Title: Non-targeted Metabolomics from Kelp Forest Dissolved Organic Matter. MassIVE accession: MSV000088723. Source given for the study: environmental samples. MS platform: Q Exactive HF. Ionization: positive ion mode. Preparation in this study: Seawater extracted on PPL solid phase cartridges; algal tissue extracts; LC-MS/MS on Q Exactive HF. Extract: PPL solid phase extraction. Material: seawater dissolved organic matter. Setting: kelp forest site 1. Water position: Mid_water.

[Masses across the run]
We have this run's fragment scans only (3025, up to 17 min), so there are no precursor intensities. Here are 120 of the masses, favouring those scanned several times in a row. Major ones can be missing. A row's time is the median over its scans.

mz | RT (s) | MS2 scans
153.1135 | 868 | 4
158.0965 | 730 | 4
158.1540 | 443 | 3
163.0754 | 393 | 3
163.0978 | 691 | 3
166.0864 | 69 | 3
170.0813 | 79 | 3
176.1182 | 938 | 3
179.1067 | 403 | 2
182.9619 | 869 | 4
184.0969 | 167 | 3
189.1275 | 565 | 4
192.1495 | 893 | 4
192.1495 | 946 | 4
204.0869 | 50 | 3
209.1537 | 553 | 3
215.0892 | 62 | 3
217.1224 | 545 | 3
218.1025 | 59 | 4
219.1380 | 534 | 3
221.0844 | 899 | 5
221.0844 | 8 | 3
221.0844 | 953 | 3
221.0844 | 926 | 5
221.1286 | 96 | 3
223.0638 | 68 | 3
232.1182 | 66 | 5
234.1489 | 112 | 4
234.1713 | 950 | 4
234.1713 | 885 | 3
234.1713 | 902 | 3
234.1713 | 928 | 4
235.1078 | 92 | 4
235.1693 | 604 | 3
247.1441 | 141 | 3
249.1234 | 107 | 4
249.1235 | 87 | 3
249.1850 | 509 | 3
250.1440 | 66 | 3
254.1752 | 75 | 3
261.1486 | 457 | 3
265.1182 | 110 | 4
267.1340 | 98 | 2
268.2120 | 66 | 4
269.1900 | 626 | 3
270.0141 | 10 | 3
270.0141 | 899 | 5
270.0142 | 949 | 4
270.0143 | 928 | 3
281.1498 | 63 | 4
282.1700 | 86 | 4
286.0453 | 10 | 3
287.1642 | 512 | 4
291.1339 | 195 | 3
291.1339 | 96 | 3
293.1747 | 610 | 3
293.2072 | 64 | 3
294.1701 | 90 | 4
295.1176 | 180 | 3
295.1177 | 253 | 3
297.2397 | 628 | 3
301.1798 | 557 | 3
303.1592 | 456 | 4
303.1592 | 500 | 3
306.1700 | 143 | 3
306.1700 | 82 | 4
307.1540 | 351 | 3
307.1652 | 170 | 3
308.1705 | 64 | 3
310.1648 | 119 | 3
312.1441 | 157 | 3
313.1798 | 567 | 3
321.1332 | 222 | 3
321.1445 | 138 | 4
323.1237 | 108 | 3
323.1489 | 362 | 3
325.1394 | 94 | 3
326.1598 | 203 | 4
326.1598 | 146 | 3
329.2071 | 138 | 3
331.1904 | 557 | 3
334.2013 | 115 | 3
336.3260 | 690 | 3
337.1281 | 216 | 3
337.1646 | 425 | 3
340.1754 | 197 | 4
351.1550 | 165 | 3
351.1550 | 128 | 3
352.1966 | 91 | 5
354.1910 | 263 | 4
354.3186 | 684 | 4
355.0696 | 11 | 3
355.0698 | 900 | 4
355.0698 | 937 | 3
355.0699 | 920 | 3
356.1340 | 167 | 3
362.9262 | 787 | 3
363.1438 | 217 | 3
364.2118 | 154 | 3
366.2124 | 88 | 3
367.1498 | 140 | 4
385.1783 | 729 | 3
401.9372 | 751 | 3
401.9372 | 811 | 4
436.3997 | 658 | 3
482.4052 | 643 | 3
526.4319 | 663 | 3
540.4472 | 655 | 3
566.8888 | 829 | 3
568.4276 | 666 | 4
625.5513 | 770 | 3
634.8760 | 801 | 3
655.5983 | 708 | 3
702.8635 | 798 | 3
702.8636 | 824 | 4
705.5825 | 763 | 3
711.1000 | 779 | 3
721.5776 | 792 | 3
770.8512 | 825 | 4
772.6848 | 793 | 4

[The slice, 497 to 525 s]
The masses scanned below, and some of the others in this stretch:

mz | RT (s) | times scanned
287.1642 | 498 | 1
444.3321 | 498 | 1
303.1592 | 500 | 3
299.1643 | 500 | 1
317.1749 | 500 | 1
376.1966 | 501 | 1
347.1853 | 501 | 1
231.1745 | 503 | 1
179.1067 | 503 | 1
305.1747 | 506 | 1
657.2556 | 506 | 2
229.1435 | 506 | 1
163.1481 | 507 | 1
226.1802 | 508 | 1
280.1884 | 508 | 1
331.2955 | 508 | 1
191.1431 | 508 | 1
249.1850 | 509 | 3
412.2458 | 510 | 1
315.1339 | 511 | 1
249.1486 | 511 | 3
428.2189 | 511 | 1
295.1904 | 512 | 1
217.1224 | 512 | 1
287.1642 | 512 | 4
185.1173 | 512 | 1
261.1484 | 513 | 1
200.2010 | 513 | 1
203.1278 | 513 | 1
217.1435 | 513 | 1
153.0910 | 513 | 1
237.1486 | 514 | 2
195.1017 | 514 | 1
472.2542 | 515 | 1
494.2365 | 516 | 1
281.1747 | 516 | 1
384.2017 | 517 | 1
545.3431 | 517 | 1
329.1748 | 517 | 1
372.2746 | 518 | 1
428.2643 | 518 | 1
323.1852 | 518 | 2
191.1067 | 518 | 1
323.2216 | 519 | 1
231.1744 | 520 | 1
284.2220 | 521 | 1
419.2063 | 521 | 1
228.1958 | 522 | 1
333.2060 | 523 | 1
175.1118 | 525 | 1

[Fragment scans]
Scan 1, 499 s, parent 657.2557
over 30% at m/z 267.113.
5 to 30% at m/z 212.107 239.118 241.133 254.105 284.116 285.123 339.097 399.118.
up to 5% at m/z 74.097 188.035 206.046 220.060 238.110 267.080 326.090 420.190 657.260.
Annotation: Tentative composition C35H37N4O9+. Class: Tetrapyrroles and derivatives.
Fragment ions: 212.107: C14H14NO+; 239.118: C15H15N2O+; 241.133: C15H17N2O+; 254.105: C15H14N2O2+•; 267.113: C16H15N2O2+; 284.116: C16H16N2O3+•; 339.097: C15H17NO8+•; 399.118: C20H19N2O7+; 657.260: C35H37N4O9+ precursor

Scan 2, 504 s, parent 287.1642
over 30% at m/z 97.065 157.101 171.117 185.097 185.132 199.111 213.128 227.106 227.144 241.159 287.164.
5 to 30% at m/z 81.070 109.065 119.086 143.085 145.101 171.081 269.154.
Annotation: Composition C18H23O3+; not identified further. This scan alone may not settle the call.
Fragment ions: 81.070: C6H9+; 97.065: C6H9O+ (C12H14O2 lost); 109.065: C7H9O+ (C11H14O2 lost); 119.086: C9H11+ (C9H12O3 lost); 143.085: C11H11+ (C7H12O3 lost); 145.101: C11H13+ (C7H10O3 lost); 157.101: C12H13+ (C6H10O3 lost); 171.081: C12H11O+ (C6H12O2 lost); 171.117: C13H15+ (C5H8O3 lost); 185.097: C13H13O+ (C5H10O2 lost); 213.128: C15H17O+ (C3H6O2 lost); 227.106: C15H15O2+ (C3H8O lost); 227.144: C16H19O+ (C2H4O2 lost); 241.159: C17H21O+ (CH2O2 lost); 269.154: C18H21O2+ (H2O lost); 287.164: C18H23O3+ precursor

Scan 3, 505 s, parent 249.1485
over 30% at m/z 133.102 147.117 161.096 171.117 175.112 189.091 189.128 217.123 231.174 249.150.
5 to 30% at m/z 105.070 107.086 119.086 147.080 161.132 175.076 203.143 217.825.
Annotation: Ion C15H21O3+, likely [M+H]+ of C15H20O3; structure open. Class: Prenol lipids.
Fragment ions: 105.070: C8H9+ (C7H12O3 lost); 107.086: C8H11+ (C7H10O3 lost); 119.086: C9H11+ (C6H10O3 lost); 133.102: C10H13+ (C5H8O3 lost); 147.080: C10H11O+ (C5H10O2 lost); 147.117: C11H15+ (C4H6O3 lost); 161.096: C11H13O+ (C4H8O2 lost); 161.132: C12H17+ (C3H4O3 lost); 171.117: C13H15+ (C2H6O3 lost); 175.076: C11H11O2+ (C4H10O lost); 175.112: C12H15O+ (C3H6O2 lost); 189.091: C12H13O2+ (C3H8O lost); 189.128: C13H17O+ (C2H4O2 lost); 203.143: C14H19O+ (CH2O2 lost); 217.123: C14H17O2+ (CH4O lost); 249.150: C15H21O3+ precursor

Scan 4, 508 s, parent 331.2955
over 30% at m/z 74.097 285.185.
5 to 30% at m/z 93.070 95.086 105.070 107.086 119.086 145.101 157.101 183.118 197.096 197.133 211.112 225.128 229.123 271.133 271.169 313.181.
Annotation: By mass alone: 119.086 C9H11+, 107.086 C8H11+, 105.070 C8H9+, 95.086 C7H11+, 93.070 C7H9+, 74.097 C4H12N+. No confident formula. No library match.

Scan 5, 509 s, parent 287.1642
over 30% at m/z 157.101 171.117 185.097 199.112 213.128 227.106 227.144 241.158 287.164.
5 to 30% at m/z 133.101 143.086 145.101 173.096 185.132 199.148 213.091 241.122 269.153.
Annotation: Composition C18H23O3+; not identified further.
Fragment ions: 133.101: C10H13+ (C8H10O3 lost); 143.086: C11H11+ (C7H12O3 lost); 145.101: C11H13+ (C7H10O3 lost); 157.101: C12H13+ (C6H10O3 lost); 171.117: C13H15+ (C5H8O3 lost); 173.096: C12H13O+ (C6H10O2 lost); 185.097: C13H13O+ (C5H10O2 lost); 185.132: C14H17+ (C4H6O3 lost); 199.112: C14H15O+ (C4H8O2 lost); 213.091: C14H13O2+ (C4H10O lost); 213.128: C15H17O+ (C3H6O2 lost); 227.144: C16H19O+ (C2H4O2 lost); 241.122: C16H17O2+ (C2H6O lost); 287.164: C18H23O3+ precursor

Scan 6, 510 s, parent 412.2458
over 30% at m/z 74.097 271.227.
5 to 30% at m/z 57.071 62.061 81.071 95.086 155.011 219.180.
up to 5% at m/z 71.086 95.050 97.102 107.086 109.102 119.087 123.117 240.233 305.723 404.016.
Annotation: Level 3: LPE 13:0 | C18H38NO7P | [M+H]+.
Fragment ions: 57.071: C4H9+; 62.061: C2H8NO+; 71.086: C5H11+; 74.097: C4H12N+; 81.071: C6H9+; 95.086: C7H11+; 123.117: C9H15+; 155.011: C3H8O5P+; 240.233: C15H30NO+ (C3H9O6P lost); 271.227: C16H31O3+ (C2H8NO4P lost)

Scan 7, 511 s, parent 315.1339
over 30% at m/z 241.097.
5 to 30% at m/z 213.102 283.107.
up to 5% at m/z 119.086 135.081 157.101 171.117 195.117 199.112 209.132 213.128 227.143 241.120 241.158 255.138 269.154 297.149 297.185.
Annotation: Ion C17H19N2O4+, likely [M+H]+ of C17H18N2O4; structure open.
Fragment ions: 199.112: C14H15O+ (C3H4N2O3 lost); 213.102: C13H13N2O+ (C4H6O3 lost); 241.097: C14H13N2O2+ (C3H6O2 lost)

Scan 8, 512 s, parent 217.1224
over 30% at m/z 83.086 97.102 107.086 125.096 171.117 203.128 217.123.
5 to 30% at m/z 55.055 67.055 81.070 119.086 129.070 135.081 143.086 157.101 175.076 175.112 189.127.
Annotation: Composition C14H17O2+; not identified further.
Fragment ions: 55.055: C4H7+ (C10H10O2 lost); 67.055: C5H7+ (C9H10O2 lost); 81.070: C6H9+ (C8H8O2 lost); 83.086: C6H11+ (C8H6O2 lost); 97.102: C7H13+ (C7H4O2 lost); 107.086: C8H11+ (C6H6O2 lost); 119.086: C9H11+ (C5H6O2 lost); 125.096: C8H13O+ (C6H4O lost); 129.070: C10H9+ (C4H8O2 lost); 135.081: C9H11O+ (C5H6O lost); 143.086: C11H11+ (C3H6O2 lost); 157.101: C12H13+ (C2H4O2 lost); 171.117: C13H15+ (CH2O2 lost); 175.076: C11H11O2+ (C3H6 lost); 175.112: C12H15O+ (C2H2O lost); 189.127: C13H17O+ (CO lost); 217.123: C14H17O2+ precursor

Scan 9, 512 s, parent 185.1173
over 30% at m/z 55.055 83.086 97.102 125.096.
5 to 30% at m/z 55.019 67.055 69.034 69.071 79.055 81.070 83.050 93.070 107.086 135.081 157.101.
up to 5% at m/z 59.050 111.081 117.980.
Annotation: Composition C10H17O3+; not identified further.
Fragment ions: 55.019: C3H3O+ (C7H14O2 lost); 55.055: C4H7+ (C6H10O3 lost); 67.055: C5H7+ (C5H10O3 lost); 69.034: C4H5O+ (C6H12O2 lost); 69.071: C5H9+ (C5H8O3 lost); 79.055: C6H7+ (C4H10O3 lost); 81.070: C6H9+ (C4H8O3 lost); 83.050: C5H7O+ (C5H10O2 lost); 83.086: C6H11+ (C4H6O3 lost); 93.070: C7H9+ (C3H8O3 lost); 97.102: C7H13+ (C3H4O3 lost); 107.086: C8H11+ (C2H6O3 lost); 125.096: C8H13O+ (C2H4O2 lost); 135.081: C9H11O+

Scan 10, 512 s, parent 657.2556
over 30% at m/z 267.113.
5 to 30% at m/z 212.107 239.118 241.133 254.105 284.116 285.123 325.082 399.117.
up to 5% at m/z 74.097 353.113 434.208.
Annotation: Tentative composition C35H37N4O9+. Class: Tetrapyrroles and derivatives.
Fragment ions: 74.097: C4H12N+; 212.107: C14H14NO+; 239.118: C15H15N2O+; 241.133: C15H17N2O+; 254.105: C15H14N2O2+•; 267.113: C16H15N2O2+; 325.082: C17H13N2O5+; 399.117: C15H19N4O9+

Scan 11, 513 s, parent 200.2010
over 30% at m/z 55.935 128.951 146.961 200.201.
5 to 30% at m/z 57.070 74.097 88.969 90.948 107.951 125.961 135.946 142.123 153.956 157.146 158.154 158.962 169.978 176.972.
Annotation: Tentative composition C12H26NO+. Some main peaks are unassigned, so the spectrum may be mixed.

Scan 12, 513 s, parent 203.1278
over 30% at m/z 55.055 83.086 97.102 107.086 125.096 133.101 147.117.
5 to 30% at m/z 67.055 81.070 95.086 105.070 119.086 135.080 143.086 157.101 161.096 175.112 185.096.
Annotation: Composition C10H19O4+; not identified further. May be an in-source fragment.
Fragment ions: 55.055: C4H7+ (C6H12O4 lost); 67.055: C5H7+ (C5H12O4 lost); 81.070: C6H9+ (C4H10O4 lost); 83.086: C6H11+ (C4H8O4 lost); 95.086: C7H11+ (C3H8O4 lost); 97.102: C7H13+ (C3H6O4 lost); 105.070: C8H9+; 107.086: C8H11+; 119.086: C9H11+; 125.096: C8H13O+ (C2H6O3 lost); 135.080: C9H11O+

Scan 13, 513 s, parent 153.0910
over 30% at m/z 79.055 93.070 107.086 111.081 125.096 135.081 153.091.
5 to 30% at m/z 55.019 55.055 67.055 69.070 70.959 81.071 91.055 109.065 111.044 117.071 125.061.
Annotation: Composition C9H13O2+; not identified further. May be an in-source fragment.
Fragment ions: 55.019: C3H3O+ (C6H10O lost); 55.055: C4H7+ (C5H6O2 lost); 67.055: C5H7+ (C4H6O2 lost); 69.070: C5H9+ (C4H4O2 lost); 79.055: C6H7+ (C3H6O2 lost); 81.071: C6H9+ (C3H4O2 lost); 91.055: C7H7+ (C2H6O2 lost); 93.070: C7H9+ (C2H4O2 lost); 107.086: C8H11+ (CH2O2 lost); 109.065: C7H9O+ (C2H4O lost); 111.044: C6H7O2+ (C3H6 lost); 111.081: C7H11O+ (C2H2O lost); 117.071: C9H9+ (2 H2O lost); 125.061: C7H9O2+ (C2H4 lost); 125.096: C8H13O+ (CO lost); 135.081: C9H11O+ (H2O lost); 153.091: C9H13O2+ precursor

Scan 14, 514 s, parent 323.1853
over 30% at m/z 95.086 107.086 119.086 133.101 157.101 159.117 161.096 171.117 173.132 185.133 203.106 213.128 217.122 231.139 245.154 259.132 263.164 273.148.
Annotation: Ion C18H27O5+, likely [M+H]+ of C18H26O5; structure open.
Fragment ions: 95.086: C7H11+; 107.086: C8H11+; 119.086: C9H11+; 133.101: C10H13+ (C8H14O5 lost); 157.101: C12H13+ (C6H14O5 lost); 159.117: C12H15+ (C6H12O5 lost); 161.096: C11H13O+ (C7H14O4 lost); 171.117: C13H15+ (C5H12O5 lost); 173.132: C13H17+ (C5H10O5 lost); 185.133: C14H17+ (C4H10O5 lost); 203.106: C13H15O2+ (C5H12O3 lost); 213.128: C15H17O+; 217.122: C14H17O2+ (C4H10O3 lost); 231.139: C15H19O2+ (C3H8O3 lost); 245.154: C16H21O2+ (C2H6O3 lost); 263.164: C16H23O3+ (C2H4O2 lost); 273.148: C17H21O3+

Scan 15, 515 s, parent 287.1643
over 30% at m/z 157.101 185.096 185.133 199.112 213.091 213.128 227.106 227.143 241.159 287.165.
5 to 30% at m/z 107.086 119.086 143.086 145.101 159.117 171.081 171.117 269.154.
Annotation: Composition C18H23O3+; not identified further.
Fragment ions: 107.086: C8H11+ (C10H12O3 lost); 119.086: C9H11+ (C9H12O3 lost); 143.086: C11H11+ (C7H12O3 lost); 145.101: C11H13+ (C7H10O3 lost); 157.101: C12H13+ (C6H10O3 lost); 159.117: C12H15+ (C6H8O3 lost); 171.081: C12H11O+ (C6H12O2 lost); 171.117: C13H15+ (C5H8O3 lost); 185.096: C13H13O+ (C5H10O2 lost); 185.133: C14H17+ (C4H6O3 lost); 199.112: C14H15O+ (C4H8O2 lost); 213.091: C14H13O2+ (C4H10O lost); 213.128: C15H17O+ (C3H6O2 lost); 227.143: C16H19O+ (C2H4O2 lost); 241.159: C17H21O+ (CH2O2 lost); 269.154: C18H21O2+ (H2O lost); 287.165: C18H23O3+ precursor

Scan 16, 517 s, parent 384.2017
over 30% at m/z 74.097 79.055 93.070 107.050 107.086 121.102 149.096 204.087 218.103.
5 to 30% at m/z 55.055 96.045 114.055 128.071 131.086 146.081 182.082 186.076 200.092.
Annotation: Composition C19H30NO7+; not identified further.
Fragment ions: 55.055: C4H7+; 74.097: C4H12N+; 79.055: C6H7+; 93.070: C7H9+; 96.045: C5H6NO+; 107.050: C7H7O+; 107.086: C8H11+; 114.055: C5H8NO2+; 121.102: C9H13+; 128.071: C6H10NO2+; 131.086: C10H11+; 146.081: C6H12NO3+; 149.096: C10H13O+; 182.082: C9H12NO3+; 186.076: C8H12NO4+ (C11H18O3 lost); 200.092: C9H14NO4+ (C10H16O3 lost); 204.087: C8H14NO5+ (C11H16O2 lost); 218.103: C9H16NO5+ (C10H14O2 lost)

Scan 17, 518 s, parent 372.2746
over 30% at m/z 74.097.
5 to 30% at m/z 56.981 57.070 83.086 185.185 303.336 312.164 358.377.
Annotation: Tentative composition C20H38NO5+.
Fragment ions: 57.070: C4H9+; 74.097: C4H12N+; 83.086: C6H11+

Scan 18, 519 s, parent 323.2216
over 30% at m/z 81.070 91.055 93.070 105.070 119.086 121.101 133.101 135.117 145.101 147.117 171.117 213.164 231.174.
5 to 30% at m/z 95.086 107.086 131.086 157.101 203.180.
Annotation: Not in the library, but it fragments like 3-HYDROXY-4-(SUCCIN-2-YL)-CARYOLANE delta-LACTONE (CC12CCC3C(CC3(C)C)C3(C1)OC(=O)CC(C(=O)O)C3CC2) offset by +2.0157 = +H2. (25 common, 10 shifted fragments) So [M+H]+ of C19H30O4. Likely change: two more hydrogens (a reduced form). Treat the relationship as a lead only.
Fragment ions: 81.070: C6H9+; 91.055: C7H7+; 93.070: C7H9+; 95.086: C7H11+; 105.070: C8H9+; 107.086: C8H11+; 119.086: C9H11+; 121.101: C9H13+; 131.086: C10H11+ (C9H20O4 lost); 133.101: C10H13+ (C9H18O4 lost); 135.117: C10H15+ (C9H16O4 lost); 145.101: C11H13+ (C8H18O4 lost); 147.117: C11H15+ (C8H16O4 lost); 157.101: C12H13+; 171.117: C13H15+; 203.180: C15H23+ (C4H8O4 lost)

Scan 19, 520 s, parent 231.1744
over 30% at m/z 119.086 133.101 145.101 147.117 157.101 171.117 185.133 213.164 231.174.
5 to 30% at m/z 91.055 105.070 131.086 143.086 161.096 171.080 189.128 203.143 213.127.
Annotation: Composition C16H23O+; not identified further.
Fragment ions: 91.055: C7H7+ (C9H16O lost); 105.070: C8H9+ (C8H14O lost); 119.086: C9H11+ (C7H12O lost); 131.086: C10H11+ (C6H12O lost); 133.101: C10H13+ (C6H10O lost); 143.086: C11H11+ (C5H12O lost); 145.101: C11H13+ (C5H10O lost); 147.117: C11H15+ (C5H8O lost); 157.101: C12H13+ (C4H10O lost); 161.096: C11H13O+ (C5H10 lost); 171.117: C13H15+ (C3H8O lost); 185.133: C14H17+ (C2H6O lost); 189.128: C13H17O+ (C3H6 lost); 203.143: C14H19O+ (C2H4 lost); 213.164: C16H21+ (H2O lost); 231.174: C16H23O+ precursor

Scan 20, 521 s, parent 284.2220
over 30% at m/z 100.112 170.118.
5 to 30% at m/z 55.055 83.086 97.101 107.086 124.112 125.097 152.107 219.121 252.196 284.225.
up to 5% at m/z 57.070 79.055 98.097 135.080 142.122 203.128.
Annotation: Ion C16H30NO3+, likely [M+H]+ of C16H29NO3; structure open. Class: Fatty Acyls.
Fragment ions: 55.055: C4H7+; 83.086: C6H11+; 97.101: C7H13+ (C9H17NO3 lost); 100.112: C6H14N+ (C10H16O3 lost); 107.086: C8H11+ (C8H19NO3 lost); 124.112: C8H14N+ (C8H16O3 lost); 125.097: C8H13O+ (C8H17NO2 lost); 152.107: C9H14NO+ (C7H16O2 lost); 170.118: C9H16NO2+ (C7H14O lost); 252.196: C15H26NO2+ (CH4O lost); 284.225: C16H30NO3+ precursor

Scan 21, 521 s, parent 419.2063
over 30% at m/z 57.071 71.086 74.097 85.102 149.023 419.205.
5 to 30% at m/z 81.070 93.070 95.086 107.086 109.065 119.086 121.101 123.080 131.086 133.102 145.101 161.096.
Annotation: Composition C23H31O7+; not identified further.
Fragment ions: 57.071: C4H9+; 71.086: C5H11+; 81.070: C6H9+; 85.102: C6H13+; 93.070: C7H9+; 95.086: C7H11+; 107.086: C8H11+; 109.065: C7H9O+; 119.086: C9H11+; 121.101: C9H13+; 123.080: C8H11O+; 131.086: C10H11+; 133.102: C10H13+; 145.101: C11H13+; 149.023: C8H5O3+; 161.096: C11H13O+; 419.205: C23H31O7+ precursor

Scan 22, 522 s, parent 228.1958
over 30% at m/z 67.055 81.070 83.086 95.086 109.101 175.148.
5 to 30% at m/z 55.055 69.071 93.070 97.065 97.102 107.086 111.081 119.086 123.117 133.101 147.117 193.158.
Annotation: Composition C13H26NO2+; not identified further.
Fragment ions: 55.055: C4H7+ (C9H19NO2 lost); 67.055: C5H7+ (C8H19NO2 lost); 69.071: C5H9+ (C8H17NO2 lost); 81.070: C6H9+ (C7H17NO2 lost); 83.086: C6H11+ (C7H15NO2 lost); 93.070: C7H9+; 95.086: C7H11+ (C6H15NO2 lost); 97.065: C6H9O+ (C7H17NO lost); 97.102: C7H13+ (C6H13NO2 lost); 107.086: C8H11+; 109.101: C8H13+ (C5H13NO2 lost); 111.081: C7H11O+ (C6H15NO lost); 119.086: C9H11+; 123.117: C9H15+ (C4H11NO2 lost); 133.101: C10H13+; 147.117: C11H15+; 175.148: C13H19+ (2 H2O + NH3 lost); 193.158: C13H21O+ (H2O + NH3 lost)

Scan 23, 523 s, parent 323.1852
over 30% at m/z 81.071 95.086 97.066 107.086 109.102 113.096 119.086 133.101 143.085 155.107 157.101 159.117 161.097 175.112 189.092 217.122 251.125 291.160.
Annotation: Tentative composition C18H27O5+.
Fragment ions: 81.071: C6H9+; 95.086: C7H11+; 97.066: C6H9O+; 107.086: C8H11+; 109.102: C8H13+; 113.096: C7H13O+; 119.086: C9H11+; 133.101: C10H13+ (C8H14O5 lost); 143.085: C11H11+ (C7H16O5 lost); 155.107: C9H15O2+ (C9H12O3 lost); 157.101: C12H13+ (C6H14O5 lost); 159.117: C12H15+ (C6H12O5 lost); 161.097: C11H13O+ (C7H14O4 lost); 175.112: C12H15O+ (C6H12O4 lost); 189.092: C12H13O2+ (C6H14O3 lost); 217.122: C14H17O2+ (C4H10O3 lost); 291.160: C17H23O4+ (CH4O lost)

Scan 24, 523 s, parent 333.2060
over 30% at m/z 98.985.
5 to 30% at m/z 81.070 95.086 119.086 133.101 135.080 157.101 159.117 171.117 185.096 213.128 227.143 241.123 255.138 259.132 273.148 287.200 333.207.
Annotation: Composition C20H29O4+; not identified further.
Fragment ions: 81.070: C6H9+; 95.086: C7H11+; 119.086: C9H11+; 133.101: C10H13+; 135.080: C9H11O+ (C11H18O3 lost); 157.101: C12H13+ (C8H16O4 lost); 159.117: C12H15+ (C8H14O4 lost); 171.117: C13H15+ (C7H14O4 lost); 185.096: C13H13O+ (C7H16O3 lost); 213.128: C15H17O+ (C5H12O3 lost); 287.200: C19H27O2+ (CH2O2 lost); 333.207: C20H29O4+ precursor

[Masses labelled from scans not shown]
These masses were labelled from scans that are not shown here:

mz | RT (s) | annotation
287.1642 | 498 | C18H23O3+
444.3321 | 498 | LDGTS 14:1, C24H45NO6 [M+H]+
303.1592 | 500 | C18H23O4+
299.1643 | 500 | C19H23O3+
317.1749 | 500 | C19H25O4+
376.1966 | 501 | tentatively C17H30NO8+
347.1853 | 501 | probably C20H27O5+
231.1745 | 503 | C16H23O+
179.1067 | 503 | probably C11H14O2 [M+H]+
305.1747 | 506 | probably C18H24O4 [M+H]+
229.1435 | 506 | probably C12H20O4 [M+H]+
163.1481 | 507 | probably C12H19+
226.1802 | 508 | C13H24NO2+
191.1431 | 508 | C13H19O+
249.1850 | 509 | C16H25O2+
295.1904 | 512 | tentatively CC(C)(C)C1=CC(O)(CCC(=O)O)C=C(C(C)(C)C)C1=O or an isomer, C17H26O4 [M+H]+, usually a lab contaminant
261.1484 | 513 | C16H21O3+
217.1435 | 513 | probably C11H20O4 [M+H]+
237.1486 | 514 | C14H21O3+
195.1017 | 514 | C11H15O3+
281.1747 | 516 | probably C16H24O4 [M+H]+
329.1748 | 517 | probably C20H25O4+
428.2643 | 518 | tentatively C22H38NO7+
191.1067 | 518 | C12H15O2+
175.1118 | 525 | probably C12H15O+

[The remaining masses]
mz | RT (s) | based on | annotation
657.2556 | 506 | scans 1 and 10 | tentatively C35H37N4O9+
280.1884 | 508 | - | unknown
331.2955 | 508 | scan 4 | unknown
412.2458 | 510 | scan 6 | LPE 13:0, C18H38NO7P [M+H]+
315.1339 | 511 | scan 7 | probably C17H18N2O4 [M+H]+
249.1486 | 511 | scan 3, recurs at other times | probably C15H20O3 [M+H]+ (perhaps background, or a peak's tail)
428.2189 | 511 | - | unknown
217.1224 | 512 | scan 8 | C14H17O2+
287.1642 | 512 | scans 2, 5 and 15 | probably C18H23O3+
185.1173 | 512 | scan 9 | C10H17O3+
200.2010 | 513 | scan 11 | tentatively C12H26NO+ (the spectrum may be mixed)
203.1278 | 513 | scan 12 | C10H19O4+
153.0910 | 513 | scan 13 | C9H13O2+
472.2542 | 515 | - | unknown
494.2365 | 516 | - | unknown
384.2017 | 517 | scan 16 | C19H30NO7+
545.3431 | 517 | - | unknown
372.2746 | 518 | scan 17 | tentatively C20H38NO5+
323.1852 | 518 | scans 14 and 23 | probably C18H26O5 [M+H]+
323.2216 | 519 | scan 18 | probably C19H30O4 [M+H]+
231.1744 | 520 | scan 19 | C16H23O+
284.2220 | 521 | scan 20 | probably C16H29NO3 [M+H]+
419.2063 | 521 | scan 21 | C23H31O7+
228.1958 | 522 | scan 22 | C13H26NO2+
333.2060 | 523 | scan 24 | C20H29O4+